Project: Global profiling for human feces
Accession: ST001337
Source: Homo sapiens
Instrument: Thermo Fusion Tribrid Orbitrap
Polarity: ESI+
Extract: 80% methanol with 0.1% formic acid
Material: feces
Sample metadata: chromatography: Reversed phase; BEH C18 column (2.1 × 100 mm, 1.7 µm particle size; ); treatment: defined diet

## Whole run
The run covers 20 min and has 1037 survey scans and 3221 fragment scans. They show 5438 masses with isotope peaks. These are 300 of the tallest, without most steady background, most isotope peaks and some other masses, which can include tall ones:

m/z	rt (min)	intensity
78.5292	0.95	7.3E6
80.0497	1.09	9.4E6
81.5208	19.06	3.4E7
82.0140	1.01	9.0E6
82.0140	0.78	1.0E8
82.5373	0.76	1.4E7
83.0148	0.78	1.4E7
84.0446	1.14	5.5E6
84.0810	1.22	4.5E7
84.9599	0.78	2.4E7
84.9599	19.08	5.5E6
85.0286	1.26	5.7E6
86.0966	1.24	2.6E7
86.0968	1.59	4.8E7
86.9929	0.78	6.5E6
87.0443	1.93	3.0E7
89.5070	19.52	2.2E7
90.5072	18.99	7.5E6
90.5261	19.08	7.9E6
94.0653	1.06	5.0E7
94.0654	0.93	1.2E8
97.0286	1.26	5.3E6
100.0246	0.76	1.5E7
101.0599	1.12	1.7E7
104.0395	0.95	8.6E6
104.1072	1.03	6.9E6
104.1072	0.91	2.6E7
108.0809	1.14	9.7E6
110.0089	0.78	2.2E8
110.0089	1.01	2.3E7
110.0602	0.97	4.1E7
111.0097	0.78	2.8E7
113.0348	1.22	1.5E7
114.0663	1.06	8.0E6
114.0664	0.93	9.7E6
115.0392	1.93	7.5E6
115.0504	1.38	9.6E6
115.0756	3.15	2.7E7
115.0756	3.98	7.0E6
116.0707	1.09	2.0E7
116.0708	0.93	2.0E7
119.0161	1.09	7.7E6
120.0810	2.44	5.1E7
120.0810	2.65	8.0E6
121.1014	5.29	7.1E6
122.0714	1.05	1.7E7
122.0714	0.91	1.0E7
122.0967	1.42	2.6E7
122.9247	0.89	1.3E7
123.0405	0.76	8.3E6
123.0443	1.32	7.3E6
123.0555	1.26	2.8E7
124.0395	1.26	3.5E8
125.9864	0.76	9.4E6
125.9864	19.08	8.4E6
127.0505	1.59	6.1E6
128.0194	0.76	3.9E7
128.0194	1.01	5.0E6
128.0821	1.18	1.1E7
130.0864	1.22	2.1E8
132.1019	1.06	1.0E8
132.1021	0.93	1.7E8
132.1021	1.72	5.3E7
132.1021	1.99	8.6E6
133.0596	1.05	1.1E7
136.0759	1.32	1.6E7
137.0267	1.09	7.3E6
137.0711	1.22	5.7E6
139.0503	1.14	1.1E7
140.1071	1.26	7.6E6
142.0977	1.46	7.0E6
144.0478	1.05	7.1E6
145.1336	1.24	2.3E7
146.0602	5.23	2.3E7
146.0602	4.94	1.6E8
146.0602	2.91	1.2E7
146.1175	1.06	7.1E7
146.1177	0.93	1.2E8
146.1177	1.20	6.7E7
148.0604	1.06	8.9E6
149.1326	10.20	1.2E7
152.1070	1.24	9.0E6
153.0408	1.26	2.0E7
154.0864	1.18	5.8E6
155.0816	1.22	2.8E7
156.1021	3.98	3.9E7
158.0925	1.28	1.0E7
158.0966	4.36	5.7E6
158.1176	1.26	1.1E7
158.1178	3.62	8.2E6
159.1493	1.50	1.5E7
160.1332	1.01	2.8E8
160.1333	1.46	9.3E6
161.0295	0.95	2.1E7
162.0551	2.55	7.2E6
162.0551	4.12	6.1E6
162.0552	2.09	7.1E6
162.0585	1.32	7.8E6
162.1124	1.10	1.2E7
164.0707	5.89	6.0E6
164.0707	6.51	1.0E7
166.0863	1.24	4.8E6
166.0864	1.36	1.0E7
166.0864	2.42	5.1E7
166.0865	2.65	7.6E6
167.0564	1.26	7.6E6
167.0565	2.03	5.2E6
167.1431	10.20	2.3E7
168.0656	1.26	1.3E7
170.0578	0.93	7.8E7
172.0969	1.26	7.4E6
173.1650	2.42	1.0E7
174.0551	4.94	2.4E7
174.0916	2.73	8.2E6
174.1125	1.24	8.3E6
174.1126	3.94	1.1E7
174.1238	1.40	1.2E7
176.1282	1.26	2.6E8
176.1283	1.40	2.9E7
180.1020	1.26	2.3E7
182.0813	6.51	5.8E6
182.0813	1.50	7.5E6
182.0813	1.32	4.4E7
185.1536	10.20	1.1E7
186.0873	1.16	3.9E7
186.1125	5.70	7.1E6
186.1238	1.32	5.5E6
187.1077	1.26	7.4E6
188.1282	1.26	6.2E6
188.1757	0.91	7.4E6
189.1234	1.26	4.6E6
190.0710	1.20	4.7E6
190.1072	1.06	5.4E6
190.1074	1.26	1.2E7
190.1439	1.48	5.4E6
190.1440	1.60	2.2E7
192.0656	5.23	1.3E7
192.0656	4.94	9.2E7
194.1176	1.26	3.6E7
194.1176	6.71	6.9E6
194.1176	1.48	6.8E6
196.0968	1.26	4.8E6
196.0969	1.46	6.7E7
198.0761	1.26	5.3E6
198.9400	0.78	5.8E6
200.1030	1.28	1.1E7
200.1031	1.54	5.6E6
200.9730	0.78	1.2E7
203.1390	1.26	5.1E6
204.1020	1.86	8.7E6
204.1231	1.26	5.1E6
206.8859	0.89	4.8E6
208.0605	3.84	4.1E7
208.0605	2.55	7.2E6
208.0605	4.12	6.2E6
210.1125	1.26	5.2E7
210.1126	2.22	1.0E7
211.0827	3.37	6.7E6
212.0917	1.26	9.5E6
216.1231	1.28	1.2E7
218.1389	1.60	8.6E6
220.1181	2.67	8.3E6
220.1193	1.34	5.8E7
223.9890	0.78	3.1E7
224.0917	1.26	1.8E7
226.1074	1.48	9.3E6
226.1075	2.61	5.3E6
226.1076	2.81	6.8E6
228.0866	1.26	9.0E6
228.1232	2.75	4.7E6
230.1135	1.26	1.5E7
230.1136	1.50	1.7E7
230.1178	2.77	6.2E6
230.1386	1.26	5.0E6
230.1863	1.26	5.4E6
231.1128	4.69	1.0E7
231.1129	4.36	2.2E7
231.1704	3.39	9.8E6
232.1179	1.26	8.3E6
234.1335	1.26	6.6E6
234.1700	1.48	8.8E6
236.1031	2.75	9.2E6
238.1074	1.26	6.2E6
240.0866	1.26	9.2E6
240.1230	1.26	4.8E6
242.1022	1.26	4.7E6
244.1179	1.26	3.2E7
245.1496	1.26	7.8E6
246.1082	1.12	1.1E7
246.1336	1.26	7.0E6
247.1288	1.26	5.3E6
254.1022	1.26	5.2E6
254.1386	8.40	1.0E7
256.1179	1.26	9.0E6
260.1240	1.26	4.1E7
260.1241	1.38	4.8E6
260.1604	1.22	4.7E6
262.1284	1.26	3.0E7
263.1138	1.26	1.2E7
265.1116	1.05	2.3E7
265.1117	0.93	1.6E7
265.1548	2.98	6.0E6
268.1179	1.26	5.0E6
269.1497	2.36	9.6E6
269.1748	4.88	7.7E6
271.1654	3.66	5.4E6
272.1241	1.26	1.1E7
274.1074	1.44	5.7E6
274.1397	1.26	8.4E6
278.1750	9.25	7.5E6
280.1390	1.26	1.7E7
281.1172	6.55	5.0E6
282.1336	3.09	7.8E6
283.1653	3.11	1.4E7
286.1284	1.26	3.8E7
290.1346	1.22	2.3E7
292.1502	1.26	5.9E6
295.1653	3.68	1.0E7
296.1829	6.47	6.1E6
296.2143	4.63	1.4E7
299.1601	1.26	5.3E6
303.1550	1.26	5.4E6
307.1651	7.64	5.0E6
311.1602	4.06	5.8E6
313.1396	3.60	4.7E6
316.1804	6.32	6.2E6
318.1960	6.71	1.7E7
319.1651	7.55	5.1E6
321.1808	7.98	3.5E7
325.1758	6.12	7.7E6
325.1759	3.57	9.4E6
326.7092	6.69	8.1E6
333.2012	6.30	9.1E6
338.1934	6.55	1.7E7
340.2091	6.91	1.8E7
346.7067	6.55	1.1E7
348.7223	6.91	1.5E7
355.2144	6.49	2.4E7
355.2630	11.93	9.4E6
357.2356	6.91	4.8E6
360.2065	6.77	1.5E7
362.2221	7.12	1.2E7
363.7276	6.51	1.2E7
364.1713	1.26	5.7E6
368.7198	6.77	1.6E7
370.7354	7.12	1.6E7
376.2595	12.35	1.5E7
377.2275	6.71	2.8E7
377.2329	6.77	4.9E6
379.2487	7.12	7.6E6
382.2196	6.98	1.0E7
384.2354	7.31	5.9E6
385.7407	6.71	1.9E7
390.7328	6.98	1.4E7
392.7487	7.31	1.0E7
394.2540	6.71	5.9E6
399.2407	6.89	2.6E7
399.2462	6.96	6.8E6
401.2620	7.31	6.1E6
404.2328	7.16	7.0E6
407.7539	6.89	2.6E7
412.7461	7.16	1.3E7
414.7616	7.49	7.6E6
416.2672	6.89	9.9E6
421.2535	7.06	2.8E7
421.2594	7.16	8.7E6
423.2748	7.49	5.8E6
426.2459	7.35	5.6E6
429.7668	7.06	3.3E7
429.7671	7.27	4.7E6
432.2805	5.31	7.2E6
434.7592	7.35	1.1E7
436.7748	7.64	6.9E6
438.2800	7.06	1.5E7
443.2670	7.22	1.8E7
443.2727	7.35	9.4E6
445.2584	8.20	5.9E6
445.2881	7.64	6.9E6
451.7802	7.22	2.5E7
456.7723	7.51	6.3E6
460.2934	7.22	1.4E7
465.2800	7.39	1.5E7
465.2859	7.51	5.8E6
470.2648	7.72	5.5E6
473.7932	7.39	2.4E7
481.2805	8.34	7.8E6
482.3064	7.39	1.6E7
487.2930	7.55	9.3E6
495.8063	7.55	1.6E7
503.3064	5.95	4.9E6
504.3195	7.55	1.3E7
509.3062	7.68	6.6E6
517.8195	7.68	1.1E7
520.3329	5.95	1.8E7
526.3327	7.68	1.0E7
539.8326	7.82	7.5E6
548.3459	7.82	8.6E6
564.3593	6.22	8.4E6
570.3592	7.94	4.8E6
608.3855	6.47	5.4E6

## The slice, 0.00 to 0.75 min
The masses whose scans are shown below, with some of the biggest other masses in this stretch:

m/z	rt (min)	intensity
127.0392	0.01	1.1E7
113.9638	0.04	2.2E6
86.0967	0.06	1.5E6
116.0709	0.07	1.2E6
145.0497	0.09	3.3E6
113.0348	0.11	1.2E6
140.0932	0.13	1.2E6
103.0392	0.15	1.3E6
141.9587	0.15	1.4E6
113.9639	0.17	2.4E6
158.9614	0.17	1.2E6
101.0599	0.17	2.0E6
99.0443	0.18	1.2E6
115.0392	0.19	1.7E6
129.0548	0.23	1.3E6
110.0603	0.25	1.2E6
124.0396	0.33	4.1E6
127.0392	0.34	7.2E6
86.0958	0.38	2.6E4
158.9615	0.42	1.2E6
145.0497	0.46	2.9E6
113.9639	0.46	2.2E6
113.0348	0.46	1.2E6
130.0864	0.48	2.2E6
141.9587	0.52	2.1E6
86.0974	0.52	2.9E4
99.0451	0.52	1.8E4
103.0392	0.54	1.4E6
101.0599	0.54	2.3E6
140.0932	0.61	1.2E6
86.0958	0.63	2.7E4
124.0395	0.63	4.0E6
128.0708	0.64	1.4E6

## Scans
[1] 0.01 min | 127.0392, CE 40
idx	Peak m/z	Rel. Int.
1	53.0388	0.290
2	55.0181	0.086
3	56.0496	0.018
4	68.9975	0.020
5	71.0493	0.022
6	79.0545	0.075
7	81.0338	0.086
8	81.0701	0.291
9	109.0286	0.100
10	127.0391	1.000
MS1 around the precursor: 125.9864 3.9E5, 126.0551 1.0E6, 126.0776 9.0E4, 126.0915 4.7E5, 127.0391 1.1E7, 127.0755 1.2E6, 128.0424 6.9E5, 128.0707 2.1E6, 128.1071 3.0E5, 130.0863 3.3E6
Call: Composition C6H7O3+; not identified further.
Peak formulas, by exact mass: 53.0388: C4H5+; 55.0181: C3H3O+; 68.9975: C3HO2+; 71.0493: C4H7O+; 81.0338: C5H5O+; 109.0286: C6H5O2+; 127.0391: C6H7O3+ precursor

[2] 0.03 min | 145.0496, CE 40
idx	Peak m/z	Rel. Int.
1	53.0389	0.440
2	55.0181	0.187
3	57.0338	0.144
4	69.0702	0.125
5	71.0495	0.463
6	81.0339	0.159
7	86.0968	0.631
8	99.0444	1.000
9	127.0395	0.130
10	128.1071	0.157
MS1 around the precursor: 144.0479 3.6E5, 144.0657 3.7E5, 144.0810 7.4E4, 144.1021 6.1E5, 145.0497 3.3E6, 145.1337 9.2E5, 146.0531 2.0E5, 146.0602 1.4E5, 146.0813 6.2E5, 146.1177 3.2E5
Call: Precursor loses H2O to 127.0395, CH2O2 to 99.0444, CH2O2 + H2O to 81.0339, C2H2O3 to 71.0495. No confident formula. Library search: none.

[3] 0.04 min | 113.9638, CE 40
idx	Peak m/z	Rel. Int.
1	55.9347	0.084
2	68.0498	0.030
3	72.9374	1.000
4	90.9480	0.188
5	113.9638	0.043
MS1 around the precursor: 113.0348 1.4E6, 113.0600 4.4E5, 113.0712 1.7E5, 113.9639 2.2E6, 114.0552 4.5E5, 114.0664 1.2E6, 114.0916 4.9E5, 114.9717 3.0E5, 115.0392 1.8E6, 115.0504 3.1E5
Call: Reads as iron adduct ion (FeC2H4NO+). The spectrum may be mixed.

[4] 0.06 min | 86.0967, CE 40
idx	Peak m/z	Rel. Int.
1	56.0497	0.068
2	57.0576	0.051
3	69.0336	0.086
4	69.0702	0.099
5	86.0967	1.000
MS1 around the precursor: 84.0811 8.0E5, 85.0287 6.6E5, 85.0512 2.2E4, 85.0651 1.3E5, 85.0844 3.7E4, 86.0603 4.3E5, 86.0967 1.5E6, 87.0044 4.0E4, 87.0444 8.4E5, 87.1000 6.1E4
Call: C5H12N+; most likely C5H11N as [M+H]+. No structure assigned.
Peak formulas, by exact mass: 56.0497: C3H6N+; 69.0702: C5H9+; 86.0967: C5H12N+ precursor

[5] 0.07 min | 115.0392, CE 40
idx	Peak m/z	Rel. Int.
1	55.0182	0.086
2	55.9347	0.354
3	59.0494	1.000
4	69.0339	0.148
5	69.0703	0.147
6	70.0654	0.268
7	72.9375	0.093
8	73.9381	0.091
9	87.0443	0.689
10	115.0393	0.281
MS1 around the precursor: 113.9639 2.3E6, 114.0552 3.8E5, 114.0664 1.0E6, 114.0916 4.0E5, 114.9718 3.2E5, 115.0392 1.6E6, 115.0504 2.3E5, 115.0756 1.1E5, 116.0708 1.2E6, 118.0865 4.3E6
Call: Precursor loses CO to 87.0443, CH2O2 to 69.0339. No confident formula. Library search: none.

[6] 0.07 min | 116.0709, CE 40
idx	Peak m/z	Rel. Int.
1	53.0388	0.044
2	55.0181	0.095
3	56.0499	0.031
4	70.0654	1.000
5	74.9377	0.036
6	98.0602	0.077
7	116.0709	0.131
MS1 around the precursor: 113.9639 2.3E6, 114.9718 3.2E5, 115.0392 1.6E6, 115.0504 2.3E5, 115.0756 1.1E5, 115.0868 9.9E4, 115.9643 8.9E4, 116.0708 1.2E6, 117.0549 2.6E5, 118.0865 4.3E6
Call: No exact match. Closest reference: 5-aminolevulinic acid, NCC(=O)CCC(=O)O ([M+H]+ 132.0655), shifted by -15.9949 (-O). Likely C5H9NO2, observed as [M+H]+. Likely change: one oxygen fewer (a deoxy form). The formula is firmer than the structure.
Peak formulas, by exact mass: 53.0388: C4H5+; 55.0181: C3H3O+; 56.0499: C3H6N+; 70.0654: C4H8N+; 98.0602: C5H8NO+; 116.0709: C5H10NO2+ precursor

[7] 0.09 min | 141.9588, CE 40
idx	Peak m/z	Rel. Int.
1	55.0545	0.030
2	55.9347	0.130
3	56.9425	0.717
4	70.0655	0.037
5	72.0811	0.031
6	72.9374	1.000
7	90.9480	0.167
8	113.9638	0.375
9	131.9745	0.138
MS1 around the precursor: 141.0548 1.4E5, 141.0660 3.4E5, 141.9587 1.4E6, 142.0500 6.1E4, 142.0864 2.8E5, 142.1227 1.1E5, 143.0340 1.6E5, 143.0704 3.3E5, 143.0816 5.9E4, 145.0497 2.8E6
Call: Likely inorganic or metal-containing ion.

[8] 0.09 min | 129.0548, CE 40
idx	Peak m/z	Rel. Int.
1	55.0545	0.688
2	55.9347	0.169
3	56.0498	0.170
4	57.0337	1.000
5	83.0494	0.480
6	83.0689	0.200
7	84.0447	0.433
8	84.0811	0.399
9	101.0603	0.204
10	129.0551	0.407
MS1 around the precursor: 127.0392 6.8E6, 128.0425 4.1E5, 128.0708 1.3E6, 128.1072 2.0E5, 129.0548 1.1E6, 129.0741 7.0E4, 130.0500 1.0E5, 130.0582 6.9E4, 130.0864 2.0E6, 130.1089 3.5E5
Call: Precursor loses CO to 101.0603, CH2O2 to 83.0494, C2H2O3 to 55.0545. No confident formula. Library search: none.

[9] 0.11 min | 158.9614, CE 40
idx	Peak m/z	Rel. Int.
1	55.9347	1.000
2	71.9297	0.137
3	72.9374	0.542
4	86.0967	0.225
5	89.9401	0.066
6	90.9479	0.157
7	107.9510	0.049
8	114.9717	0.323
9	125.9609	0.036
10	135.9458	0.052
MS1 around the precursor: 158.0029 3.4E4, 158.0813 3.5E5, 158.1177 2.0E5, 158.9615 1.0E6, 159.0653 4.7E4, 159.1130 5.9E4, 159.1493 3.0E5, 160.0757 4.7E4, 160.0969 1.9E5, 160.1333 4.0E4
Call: Likely salt cluster ion.

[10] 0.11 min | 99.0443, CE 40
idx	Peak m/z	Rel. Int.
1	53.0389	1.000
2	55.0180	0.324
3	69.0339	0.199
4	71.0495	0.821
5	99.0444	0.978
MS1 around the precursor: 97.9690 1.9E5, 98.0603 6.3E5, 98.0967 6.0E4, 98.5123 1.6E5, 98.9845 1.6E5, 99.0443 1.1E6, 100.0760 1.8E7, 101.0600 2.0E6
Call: Composition C5H7O2+; not identified further.
Chance of each structure: Levulinic acid, CC(=O)CCC(=O)O as [M+H-H2O]+ 12%; 3-methylcyclobutane-1,2-dione, CC1CC(=O)C1=O as [M+H]+ 4%; none of these 84%
Peak formulas, by exact mass: 53.0389: C4H5+; 55.0180: C3H3O+; 69.0339: C4H5O+; 71.0495: C4H7O+; 99.0444: C5H7O2+ precursor

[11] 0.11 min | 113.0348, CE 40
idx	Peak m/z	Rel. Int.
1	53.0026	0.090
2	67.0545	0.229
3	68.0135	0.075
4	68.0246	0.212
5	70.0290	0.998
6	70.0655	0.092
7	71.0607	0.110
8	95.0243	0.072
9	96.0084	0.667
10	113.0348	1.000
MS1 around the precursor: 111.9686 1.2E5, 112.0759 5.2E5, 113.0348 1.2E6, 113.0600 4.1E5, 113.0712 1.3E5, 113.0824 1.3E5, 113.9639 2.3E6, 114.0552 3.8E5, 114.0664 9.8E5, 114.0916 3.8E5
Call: C4H5N2O2+; most likely C4H4N2O2 as [M+H]+. No structure assigned. Class: Diazines.
Chance of each structure for C4H4N2O2 [M+H]+: Uracil, O=c1cc[nH]c(=O)[nH]1 19%; 4-iminooxazin-3-one, N=c1cco[nH]c1=O 10%; none of these 71%
Peak formulas, by exact mass: 53.0026: C3HO+; 68.0135: C3H2NO+; 70.0290: C3H4NO+; 95.0243: C4H3N2O+; 96.0084: C4H2NO2+; 113.0348: C4H5N2O2+ precursor

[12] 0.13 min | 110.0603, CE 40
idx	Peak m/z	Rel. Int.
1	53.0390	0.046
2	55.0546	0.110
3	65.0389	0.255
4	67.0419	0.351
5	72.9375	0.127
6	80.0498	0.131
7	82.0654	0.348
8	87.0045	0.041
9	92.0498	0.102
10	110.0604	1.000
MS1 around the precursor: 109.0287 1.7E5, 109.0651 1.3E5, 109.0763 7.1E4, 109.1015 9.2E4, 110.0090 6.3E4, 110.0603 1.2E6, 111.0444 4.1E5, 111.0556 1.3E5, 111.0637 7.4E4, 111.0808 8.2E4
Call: Best ion formula, uncertain: C6H8NO+.
Peak formulas, by exact mass: 53.0390: C4H5+; 55.0546: C4H7+; 65.0389: C5H5+; 80.0498: C5H6N+; 82.0654: C5H8N+; 92.0498: C6H6N+; 110.0604: C6H8NO+ precursor

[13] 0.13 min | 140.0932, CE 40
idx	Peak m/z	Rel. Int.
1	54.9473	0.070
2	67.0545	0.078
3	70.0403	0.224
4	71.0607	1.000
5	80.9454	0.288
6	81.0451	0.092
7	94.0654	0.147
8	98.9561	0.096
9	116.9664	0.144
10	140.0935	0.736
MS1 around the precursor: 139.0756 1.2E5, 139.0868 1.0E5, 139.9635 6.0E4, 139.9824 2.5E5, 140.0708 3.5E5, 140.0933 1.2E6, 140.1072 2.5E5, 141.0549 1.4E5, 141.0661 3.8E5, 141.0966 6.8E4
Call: C5H10N5+; most likely C5H9N5 as [M+H]+. No structure assigned.
Peak formulas, by exact mass: 71.0607: C3H7N2+; 81.0451: C4H5N2+; 140.0935: C5H10N5+ precursor

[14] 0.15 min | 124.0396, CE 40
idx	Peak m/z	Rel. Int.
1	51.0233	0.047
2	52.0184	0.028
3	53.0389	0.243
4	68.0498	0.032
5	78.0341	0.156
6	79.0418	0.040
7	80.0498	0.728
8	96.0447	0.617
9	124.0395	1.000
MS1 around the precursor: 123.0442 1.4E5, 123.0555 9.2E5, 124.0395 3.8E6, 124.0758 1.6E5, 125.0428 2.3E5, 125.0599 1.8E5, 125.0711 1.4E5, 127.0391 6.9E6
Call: Level 2: nicotinic acid | C6H5NO2 | [M+H]+ | O=C(O)c1cccnc1 Alternative with the same formula: Isonicotinic acid (O=C(O)c1ccncc1).
Peak formulas, by exact mass: 52.0184: C3H2N+; 53.0389: C4H5+; 68.0498: C4H6N+; 78.0341: C5H4N+; 80.0498: C5H6N+; 96.0447: C5H6NO+; 124.0395: C6H6NO2+ precursor

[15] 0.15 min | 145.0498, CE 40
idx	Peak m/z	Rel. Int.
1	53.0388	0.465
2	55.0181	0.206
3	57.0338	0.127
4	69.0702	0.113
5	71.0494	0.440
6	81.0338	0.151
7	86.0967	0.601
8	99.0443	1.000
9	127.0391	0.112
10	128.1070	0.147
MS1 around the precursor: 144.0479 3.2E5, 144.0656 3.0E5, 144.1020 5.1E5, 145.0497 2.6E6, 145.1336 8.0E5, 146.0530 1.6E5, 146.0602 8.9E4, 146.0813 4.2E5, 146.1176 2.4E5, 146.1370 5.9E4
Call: Precursor loses H2O to 127.0391, CH2O2 to 99.0443, CH2O2 + H2O to 81.0338, C2H2O3 to 71.0494. No confident formula. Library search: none.

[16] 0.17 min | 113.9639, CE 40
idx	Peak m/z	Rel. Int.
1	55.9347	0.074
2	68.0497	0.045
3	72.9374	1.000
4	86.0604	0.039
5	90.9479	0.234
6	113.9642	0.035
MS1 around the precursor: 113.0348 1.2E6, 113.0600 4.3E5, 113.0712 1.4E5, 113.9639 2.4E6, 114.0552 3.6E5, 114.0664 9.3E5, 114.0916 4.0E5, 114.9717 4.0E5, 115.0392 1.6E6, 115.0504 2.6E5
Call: Reads as iron adduct ion (FeC2H4NO+).

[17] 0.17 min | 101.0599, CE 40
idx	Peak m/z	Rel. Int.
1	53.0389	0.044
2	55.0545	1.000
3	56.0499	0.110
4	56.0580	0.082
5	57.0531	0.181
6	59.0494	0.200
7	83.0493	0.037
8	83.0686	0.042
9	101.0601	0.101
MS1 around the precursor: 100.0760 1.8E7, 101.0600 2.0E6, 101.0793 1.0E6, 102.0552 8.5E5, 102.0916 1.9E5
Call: C5H9O2+; most likely C5H8O2 as [M+H]+. No structure assigned.
Chance of each structure for C5H8O2 [M+H]+: 5-valerolactone, O=C1CCCCO1 22%; Gamma-Valerolactone, CC1CCC(=O)O1 5%; none of these 73%
Peak formulas, by exact mass: 53.0389: C4H5+; 55.0545: C4H7+; 59.0494: C3H7O+; 101.0601: C5H9O2+ precursor

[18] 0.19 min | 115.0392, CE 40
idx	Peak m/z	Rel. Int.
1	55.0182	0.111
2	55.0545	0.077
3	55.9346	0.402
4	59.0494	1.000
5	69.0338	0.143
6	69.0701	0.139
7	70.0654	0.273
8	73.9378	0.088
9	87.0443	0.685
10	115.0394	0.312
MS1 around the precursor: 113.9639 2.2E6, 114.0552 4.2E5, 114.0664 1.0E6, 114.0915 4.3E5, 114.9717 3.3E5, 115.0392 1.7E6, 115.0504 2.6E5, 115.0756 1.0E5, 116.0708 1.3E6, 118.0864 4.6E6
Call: Precursor loses CO to 87.0443, CH2O2 to 69.0338, C2H4O2 to 55.0182. No confident formula. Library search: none.

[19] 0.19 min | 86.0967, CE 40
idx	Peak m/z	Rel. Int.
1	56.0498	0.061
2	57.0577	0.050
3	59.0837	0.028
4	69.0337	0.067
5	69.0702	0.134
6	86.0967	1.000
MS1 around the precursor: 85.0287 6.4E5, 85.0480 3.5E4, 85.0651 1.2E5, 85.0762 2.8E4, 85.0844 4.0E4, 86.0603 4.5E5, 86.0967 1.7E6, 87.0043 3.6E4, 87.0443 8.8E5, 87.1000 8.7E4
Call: Best ion formula, uncertain: C5H12N+.
Chance of each structure for C5H11N [M+H]+: pent-1-en-2-amine, C=C(N)CCC 13%; Piperidine, C1CCNCC1 9%; 3-methylbutan-2-imine, CC(=N)C(C)C 8%; 3-methylbut-1-en-1-amine, CC(C)C=CN 6%; Cyclopentylamine, NC1CCCC1 3%; none of these 61%
Peak formulas, by exact mass: 56.0498: C3H6N+; 69.0702: C5H9+; 86.0967: C5H12N+ precursor

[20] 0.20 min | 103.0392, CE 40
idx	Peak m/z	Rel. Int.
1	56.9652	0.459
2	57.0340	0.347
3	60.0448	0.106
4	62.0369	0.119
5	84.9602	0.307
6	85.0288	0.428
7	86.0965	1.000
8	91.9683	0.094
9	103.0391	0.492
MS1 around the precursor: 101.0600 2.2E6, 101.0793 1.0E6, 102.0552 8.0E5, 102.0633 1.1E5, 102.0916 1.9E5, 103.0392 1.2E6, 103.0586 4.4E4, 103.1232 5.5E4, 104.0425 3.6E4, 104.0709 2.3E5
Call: Precursor loses H2O to 85.0288, CH2O2 to 57.0340. No confident formula. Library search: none.

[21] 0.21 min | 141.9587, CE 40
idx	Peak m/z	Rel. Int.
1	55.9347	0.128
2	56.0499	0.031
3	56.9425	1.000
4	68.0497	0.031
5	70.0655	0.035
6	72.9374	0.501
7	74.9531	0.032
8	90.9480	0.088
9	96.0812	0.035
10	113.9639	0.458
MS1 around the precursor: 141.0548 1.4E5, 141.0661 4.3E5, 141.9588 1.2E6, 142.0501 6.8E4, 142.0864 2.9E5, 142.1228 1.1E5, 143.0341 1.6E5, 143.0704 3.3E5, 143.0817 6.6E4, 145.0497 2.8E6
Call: Likely inorganic or metal-containing ion.

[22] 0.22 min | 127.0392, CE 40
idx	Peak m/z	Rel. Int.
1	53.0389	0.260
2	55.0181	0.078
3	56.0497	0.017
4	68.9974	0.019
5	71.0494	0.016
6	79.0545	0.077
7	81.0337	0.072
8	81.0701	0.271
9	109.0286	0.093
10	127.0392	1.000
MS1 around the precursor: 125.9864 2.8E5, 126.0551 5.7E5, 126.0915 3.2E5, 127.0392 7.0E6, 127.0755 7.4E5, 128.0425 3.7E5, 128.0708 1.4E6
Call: Composition C6H7O3+; not identified further.
Peak formulas, by exact mass: 53.0389: C4H5+; 55.0181: C3H3O+; 68.9974: C3HO2+; 71.0494: C4H7O+; 81.0337: C5H5O+; 109.0286: C6H5O2+; 127.0392: C6H7O3+ precursor

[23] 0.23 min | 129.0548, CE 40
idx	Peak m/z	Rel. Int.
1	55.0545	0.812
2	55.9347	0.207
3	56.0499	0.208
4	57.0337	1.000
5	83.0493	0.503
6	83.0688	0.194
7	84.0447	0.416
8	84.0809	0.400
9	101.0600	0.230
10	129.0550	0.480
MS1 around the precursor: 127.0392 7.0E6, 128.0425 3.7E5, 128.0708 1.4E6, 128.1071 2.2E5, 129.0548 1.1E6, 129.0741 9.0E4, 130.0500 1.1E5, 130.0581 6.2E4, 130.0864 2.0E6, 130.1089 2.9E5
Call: Precursor loses CO to 101.0600, CH2O2 to 83.0493, C2H2O3 to 55.0545. No confident formula. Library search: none.

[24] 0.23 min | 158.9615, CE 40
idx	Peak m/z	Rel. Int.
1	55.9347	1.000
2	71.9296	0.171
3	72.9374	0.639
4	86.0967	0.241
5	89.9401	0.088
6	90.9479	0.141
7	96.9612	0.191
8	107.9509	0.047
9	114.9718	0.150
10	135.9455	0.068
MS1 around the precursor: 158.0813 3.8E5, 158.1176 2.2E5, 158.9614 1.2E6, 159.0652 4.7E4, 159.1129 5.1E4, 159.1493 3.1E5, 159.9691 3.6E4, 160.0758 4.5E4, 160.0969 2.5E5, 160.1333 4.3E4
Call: Likely salt cluster ion.

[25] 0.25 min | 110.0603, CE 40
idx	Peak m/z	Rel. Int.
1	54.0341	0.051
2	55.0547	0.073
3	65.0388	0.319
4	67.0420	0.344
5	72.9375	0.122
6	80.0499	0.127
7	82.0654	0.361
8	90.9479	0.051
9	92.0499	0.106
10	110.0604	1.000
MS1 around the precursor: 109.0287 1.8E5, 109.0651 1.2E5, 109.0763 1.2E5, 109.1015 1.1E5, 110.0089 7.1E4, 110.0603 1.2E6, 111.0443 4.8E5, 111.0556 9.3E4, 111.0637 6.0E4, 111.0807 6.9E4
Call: Composition C6H8NO+; not identified further.
Peak formulas, by exact mass: 54.0341: C3H4N+; 55.0547: C4H7+; 65.0388: C5H5+; 80.0499: C5H6N+; 82.0654: C5H8N+; 92.0499: C6H6N+; 110.0604: C6H8NO+ precursor

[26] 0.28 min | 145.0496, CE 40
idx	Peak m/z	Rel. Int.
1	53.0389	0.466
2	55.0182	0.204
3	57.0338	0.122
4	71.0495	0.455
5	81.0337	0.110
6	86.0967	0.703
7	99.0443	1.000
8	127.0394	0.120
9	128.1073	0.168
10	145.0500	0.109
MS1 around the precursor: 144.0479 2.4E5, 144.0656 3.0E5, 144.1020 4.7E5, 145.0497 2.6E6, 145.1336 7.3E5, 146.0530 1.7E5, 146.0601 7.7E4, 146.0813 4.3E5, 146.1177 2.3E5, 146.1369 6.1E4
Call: Precursor loses H2O to 127.0394, CH2O2 to 99.0443, CH2O2 + H2O to 81.0337, C2H2O3 to 71.0495. No confident formula. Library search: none.

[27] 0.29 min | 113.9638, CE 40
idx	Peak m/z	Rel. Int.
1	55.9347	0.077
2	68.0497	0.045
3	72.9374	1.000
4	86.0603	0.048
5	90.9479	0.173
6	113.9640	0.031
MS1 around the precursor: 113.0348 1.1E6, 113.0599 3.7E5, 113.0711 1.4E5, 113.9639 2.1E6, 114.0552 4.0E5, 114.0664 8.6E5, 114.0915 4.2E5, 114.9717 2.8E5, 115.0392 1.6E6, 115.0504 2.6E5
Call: Reads as iron adduct ion (FeC2H4NO+).

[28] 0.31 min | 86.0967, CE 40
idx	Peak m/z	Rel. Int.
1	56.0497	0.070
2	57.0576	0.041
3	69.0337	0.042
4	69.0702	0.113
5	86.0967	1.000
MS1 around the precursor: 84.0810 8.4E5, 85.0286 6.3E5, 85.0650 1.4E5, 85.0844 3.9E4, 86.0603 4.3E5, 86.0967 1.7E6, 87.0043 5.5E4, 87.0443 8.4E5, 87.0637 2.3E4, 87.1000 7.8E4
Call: C5H12N+; most likely C5H11N as [M+H]+. No structure assigned.
Peak formulas, by exact mass: 56.0497: C3H6N+; 69.0702: C5H9+; 86.0967: C5H12N+ precursor

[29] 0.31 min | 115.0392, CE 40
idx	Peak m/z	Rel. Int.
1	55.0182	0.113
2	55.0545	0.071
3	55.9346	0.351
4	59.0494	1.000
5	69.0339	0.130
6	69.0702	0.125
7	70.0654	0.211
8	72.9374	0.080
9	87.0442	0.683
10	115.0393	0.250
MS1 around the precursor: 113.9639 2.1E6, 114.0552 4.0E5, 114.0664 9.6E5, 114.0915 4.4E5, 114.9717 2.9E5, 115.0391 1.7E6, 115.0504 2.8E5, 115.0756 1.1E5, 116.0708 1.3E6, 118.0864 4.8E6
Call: Precursor loses CO to 87.0442, CH2O2 to 69.0339, C2H4O2 to 55.0182. No confident formula. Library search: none.

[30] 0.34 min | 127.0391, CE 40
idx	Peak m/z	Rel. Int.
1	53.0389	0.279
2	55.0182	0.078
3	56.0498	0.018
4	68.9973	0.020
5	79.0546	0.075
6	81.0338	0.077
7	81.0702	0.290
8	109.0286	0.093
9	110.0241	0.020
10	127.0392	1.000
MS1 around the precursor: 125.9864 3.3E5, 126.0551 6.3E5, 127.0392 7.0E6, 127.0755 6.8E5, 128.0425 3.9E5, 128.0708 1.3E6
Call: Composition C6H7O3+; not identified further.
Peak formulas, by exact mass: 53.0389: C4H5+; 55.0182: C3H3O+; 68.9973: C3HO2+; 81.0338: C5H5O+; 109.0286: C6H5O2+; 127.0392: C6H7O3+ precursor

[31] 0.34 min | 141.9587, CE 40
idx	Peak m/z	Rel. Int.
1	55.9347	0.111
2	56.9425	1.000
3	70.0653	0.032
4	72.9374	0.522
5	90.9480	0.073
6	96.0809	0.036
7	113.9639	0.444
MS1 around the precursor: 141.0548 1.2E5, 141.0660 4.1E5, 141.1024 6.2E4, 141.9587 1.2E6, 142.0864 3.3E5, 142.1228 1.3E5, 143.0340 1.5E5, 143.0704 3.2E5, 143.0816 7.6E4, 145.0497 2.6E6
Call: Likely inorganic or metal-containing ion.

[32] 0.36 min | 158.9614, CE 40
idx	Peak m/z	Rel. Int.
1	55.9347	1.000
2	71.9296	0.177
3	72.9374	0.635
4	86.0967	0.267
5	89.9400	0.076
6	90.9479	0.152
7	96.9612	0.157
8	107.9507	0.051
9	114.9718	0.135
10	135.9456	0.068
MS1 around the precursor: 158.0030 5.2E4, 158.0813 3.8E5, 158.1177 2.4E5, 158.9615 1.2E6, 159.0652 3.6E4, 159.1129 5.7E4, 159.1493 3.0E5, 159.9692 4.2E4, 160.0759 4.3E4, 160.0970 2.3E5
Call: Likely salt cluster ion.

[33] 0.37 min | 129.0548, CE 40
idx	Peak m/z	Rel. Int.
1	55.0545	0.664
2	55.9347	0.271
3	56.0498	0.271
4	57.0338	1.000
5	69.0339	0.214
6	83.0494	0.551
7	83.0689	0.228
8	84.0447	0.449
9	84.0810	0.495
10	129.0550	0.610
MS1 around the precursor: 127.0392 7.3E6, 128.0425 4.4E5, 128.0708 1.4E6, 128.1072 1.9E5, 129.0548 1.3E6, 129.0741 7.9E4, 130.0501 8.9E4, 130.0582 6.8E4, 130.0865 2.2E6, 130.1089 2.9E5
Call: Precursor loses CH2O2 to 83.0494, C2H4O2 to 69.0339, C2H2O3 to 55.0545. No confident formula. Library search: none.

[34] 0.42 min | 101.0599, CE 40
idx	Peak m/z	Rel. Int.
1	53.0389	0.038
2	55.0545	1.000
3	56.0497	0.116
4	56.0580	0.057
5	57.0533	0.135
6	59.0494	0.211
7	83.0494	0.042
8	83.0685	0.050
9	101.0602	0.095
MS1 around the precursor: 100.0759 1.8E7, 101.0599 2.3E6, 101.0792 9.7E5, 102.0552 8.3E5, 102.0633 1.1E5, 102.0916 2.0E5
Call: C5H9O2+; most likely C5H8O2 as [M+H]+. No structure assigned.
Chance of each structure for C5H8O2 [M+H]+: 5-valerolactone, O=C1CCCCO1 44%; Gamma-Valerolactone, CC1CCC(=O)O1 5%; none of these 51%
Peak formulas, by exact mass: 55.0545: C4H7+; 59.0494: C3H7O+; 83.0494: C5H7O+; 101.0602: C5H9O2+ precursor

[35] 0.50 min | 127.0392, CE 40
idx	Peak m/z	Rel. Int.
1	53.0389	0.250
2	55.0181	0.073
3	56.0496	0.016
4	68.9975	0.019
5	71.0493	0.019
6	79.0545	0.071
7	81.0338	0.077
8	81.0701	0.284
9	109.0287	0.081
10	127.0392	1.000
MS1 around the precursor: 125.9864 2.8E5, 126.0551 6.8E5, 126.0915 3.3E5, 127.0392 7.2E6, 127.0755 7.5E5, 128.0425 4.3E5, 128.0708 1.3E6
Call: Composition C6H7O3+; not identified further. Class: Pyrans.
Peak formulas, by exact mass: 53.0389: C4H5+; 55.0181: C3H3O+; 68.9975: C3HO2+; 71.0493: C4H7O+; 81.0338: C5H5O+; 109.0287: C6H5O2+; 127.0392: C6H7O3+ precursor

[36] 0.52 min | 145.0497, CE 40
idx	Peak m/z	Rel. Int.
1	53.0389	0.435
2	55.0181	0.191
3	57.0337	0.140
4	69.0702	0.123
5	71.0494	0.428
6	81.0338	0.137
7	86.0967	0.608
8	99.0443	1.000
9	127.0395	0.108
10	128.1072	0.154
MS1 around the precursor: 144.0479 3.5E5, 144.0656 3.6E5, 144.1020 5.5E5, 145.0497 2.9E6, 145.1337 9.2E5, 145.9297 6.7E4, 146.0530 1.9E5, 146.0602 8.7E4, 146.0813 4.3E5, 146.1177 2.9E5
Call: Precursor loses H2O to 127.0395, CH2O2 to 99.0443, CH2O2 + H2O to 81.0338, C2H2O3 to 71.0494. No confident formula. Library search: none.

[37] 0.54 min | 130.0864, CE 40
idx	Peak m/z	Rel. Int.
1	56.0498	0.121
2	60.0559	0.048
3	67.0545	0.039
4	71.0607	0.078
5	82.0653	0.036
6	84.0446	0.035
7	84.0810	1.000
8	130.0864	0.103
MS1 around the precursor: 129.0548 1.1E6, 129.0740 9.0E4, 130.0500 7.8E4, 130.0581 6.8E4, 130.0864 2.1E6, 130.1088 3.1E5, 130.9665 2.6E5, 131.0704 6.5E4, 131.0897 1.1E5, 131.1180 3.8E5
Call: C6H12NO2+; most likely C6H11NO2 as [M+H]+. No structure assigned. Class: Carboxylic acids and derivatives.
Chance of each structure for C6H11NO2 [M+H]+: Pipecolic acid, O=C(O)C1CCCCN1 38%; cycloleucine, NC1(C(=O)O)CCCC1 4%; N-Methyl-L-proline, CN1CCCC1C(=O)O 4%; none of these 54%
Peak formulas, by exact mass: 56.0498: C3H6N+; 84.0810: C5H10N+; 130.0864: C6H12NO2+ precursor

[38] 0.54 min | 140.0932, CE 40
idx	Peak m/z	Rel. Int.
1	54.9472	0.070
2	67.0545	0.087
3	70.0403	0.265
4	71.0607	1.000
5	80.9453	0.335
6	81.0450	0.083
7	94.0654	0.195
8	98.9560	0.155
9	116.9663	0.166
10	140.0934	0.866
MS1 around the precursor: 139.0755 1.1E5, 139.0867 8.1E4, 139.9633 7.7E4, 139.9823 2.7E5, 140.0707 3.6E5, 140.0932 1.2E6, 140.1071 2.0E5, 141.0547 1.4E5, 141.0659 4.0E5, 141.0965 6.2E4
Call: C5H10N5+; most likely C5H9N5 as [M+H]+. No structure assigned.
Peak formulas, by exact mass: 71.0607: C3H7N2+; 81.0450: C4H5N2+; 140.0934: C5H10N5+ precursor

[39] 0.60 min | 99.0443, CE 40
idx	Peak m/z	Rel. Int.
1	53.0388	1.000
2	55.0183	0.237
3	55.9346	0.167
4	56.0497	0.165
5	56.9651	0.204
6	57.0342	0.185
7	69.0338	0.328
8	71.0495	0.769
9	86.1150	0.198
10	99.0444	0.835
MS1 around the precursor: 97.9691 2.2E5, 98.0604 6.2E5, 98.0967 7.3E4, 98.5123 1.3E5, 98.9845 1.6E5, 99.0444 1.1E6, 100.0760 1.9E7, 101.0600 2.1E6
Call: Composition C5H7O2+; not identified further.
Chance of each structure: Levulinic acid, CC(=O)CCC(=O)O as [M+H-H2O]+ 12%; 3-methylcyclobutane-1,2-dione, CC1CC(=O)C1=O as [M+H]+ 4%; none of these 84%
Peak formulas, by exact mass: 53.0388: C4H5+; 55.0183: C3H3O+; 57.0342: C3H5O+; 69.0338: C4H5O+; 71.0495: C4H7O+; 99.0444: C5H7O2+ precursor

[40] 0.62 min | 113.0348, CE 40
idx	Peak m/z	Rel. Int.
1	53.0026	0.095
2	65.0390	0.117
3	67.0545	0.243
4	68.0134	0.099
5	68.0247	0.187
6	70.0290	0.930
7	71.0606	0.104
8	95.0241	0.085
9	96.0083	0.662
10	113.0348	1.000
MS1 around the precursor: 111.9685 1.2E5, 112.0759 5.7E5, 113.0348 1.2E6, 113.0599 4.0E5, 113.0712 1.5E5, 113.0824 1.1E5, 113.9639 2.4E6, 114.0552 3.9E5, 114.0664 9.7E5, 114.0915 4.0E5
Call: Likely Uracil, O=c1cc[nH]c(=O)[nH]1 or a close isomer (C4H4N2O2, [M+H]+). Class: Diazines.
Chance of each structure for C4H4N2O2 [M+H]+: Uracil, O=c1cc[nH]c(=O)[nH]1 40%; none of these 60%
Peak formulas, by exact mass: 53.0026: C3HO+; 68.0134: C3H2NO+; 70.0290: C3H4NO+; 95.0241: C4H3N2O+; 96.0083: C4H2NO2+; 113.0348: C4H5N2O2+ precursor

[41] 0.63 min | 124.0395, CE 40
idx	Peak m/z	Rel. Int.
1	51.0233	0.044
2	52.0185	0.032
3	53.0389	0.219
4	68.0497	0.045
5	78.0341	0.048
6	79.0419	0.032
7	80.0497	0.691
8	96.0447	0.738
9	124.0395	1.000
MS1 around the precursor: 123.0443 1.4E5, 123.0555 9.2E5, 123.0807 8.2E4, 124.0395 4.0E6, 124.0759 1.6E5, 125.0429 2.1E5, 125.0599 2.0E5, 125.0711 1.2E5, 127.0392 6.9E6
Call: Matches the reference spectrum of nicotinic acid. Formula C6H5NO2, ion [M+H]+, structure O=C(O)c1cccnc1. Could also be Isonicotinic acid (O=C(O)c1ccncc1). Compound class: Organoheterocyclic compounds / Pyridines and derivatives.
Peak formulas, by exact mass: 52.0185: C3H2N+; 53.0389: C4H5+; 68.0497: C4H6N+; 78.0341: C5H4N+; 80.0497: C5H6N+; 96.0447: C5H6NO+; 124.0395: C6H6NO2+ precursor

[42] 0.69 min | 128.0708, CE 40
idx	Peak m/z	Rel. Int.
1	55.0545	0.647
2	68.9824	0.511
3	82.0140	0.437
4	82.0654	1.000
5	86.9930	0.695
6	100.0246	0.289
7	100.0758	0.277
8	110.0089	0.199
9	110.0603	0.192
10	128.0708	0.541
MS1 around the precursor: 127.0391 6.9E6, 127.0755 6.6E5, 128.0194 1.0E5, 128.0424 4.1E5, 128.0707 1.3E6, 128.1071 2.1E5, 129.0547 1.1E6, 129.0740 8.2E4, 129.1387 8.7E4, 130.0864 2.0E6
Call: C6H10NO2+; most likely C6H9NO2 as [M+H]+. No structure assigned.
Chance of each structure for C6H9NO2 [M+H]+: 2,3,4,5-tetrahydropyridine-2-carboxylic acid, O=C(O)C1CCCC=N1 14%; none of these 86%
Peak formulas, by exact mass: 55.0545: C4H7+; 82.0654: C5H8N+; 100.0758: C5H10NO+; 110.0603: C6H8NO+; 128.0708: C6H10NO2+ precursor

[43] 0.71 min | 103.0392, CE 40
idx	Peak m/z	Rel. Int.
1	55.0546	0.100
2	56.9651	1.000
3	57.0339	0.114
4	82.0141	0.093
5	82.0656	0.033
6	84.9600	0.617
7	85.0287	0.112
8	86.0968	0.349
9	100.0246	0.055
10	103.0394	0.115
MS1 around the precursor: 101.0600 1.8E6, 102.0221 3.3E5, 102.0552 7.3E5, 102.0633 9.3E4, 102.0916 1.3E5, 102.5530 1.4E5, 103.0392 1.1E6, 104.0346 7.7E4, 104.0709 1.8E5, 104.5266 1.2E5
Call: Precursor loses H2O to 85.0287, CH2O2 to 57.0339. No confident formula. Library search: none.

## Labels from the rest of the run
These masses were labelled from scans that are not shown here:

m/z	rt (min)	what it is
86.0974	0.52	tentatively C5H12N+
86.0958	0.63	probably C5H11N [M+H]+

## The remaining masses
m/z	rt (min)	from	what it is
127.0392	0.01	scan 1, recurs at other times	C6H7O3+ (perhaps background, or a peak's tail)
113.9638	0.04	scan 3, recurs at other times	probably an iron adduct ion (perhaps background, or a peak's tail)
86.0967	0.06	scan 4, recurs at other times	probably C5H11N [M+H]+ (perhaps background, or a peak's tail)
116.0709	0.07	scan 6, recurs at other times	probably C5H9NO2 [M+H]+ (perhaps background, or a peak's tail)
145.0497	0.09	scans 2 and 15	unassigned
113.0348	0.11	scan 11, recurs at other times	probably C4H4N2O2 [M+H]+ (perhaps background, or a peak's tail)
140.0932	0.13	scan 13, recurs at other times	probably C5H9N5 [M+H]+ (perhaps background, or a peak's tail)
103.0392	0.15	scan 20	unassigned
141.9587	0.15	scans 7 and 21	probably an inorganic or metal-containing ion
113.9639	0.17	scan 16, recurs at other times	probably an iron adduct ion (perhaps background, or a peak's tail)
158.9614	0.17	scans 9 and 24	probably a salt cluster ion
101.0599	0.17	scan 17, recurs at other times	probably C5H8O2 [M+H]+ (perhaps background, or a peak's tail)
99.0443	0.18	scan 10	C5H7O2+
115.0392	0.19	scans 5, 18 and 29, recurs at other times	unassigned (perhaps background, or a peak's tail)
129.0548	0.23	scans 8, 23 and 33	unassigned
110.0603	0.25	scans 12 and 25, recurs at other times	tentatively C6H8NO+ (perhaps background, or a peak's tail)
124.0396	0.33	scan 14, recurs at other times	putatively nicotinic acid or an isomer, C6H5NO2 [M+H]+ (perhaps background, or a peak's tail)
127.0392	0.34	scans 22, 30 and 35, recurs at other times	C6H7O3+ (perhaps background, or a peak's tail)
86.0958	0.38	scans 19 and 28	probably C5H11N [M+H]+
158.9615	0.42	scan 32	probably a salt cluster ion
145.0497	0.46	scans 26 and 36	unassigned
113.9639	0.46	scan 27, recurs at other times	probably an iron adduct ion (perhaps background, or a peak's tail)
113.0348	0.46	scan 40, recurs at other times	likely Uracil or an isomer, C4H4N2O2 [M+H]+ (perhaps background, or a peak's tail)
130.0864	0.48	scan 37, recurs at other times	probably C6H11NO2 [M+H]+ (perhaps background, or a peak's tail)
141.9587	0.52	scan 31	probably an inorganic or metal-containing ion
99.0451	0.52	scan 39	C5H7O2+
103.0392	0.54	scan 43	unassigned
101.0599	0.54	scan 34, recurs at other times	probably C5H8O2 [M+H]+ (perhaps background, or a peak's tail)
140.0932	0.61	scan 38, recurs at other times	probably C5H9N5 [M+H]+ (perhaps background, or a peak's tail)
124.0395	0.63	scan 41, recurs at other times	putatively nicotinic acid or an isomer, C6H5NO2 [M+H]+ (perhaps background, or a peak's tail)
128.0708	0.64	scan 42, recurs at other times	probably C6H9NO2 [M+H]+ (perhaps background, or a peak's tail)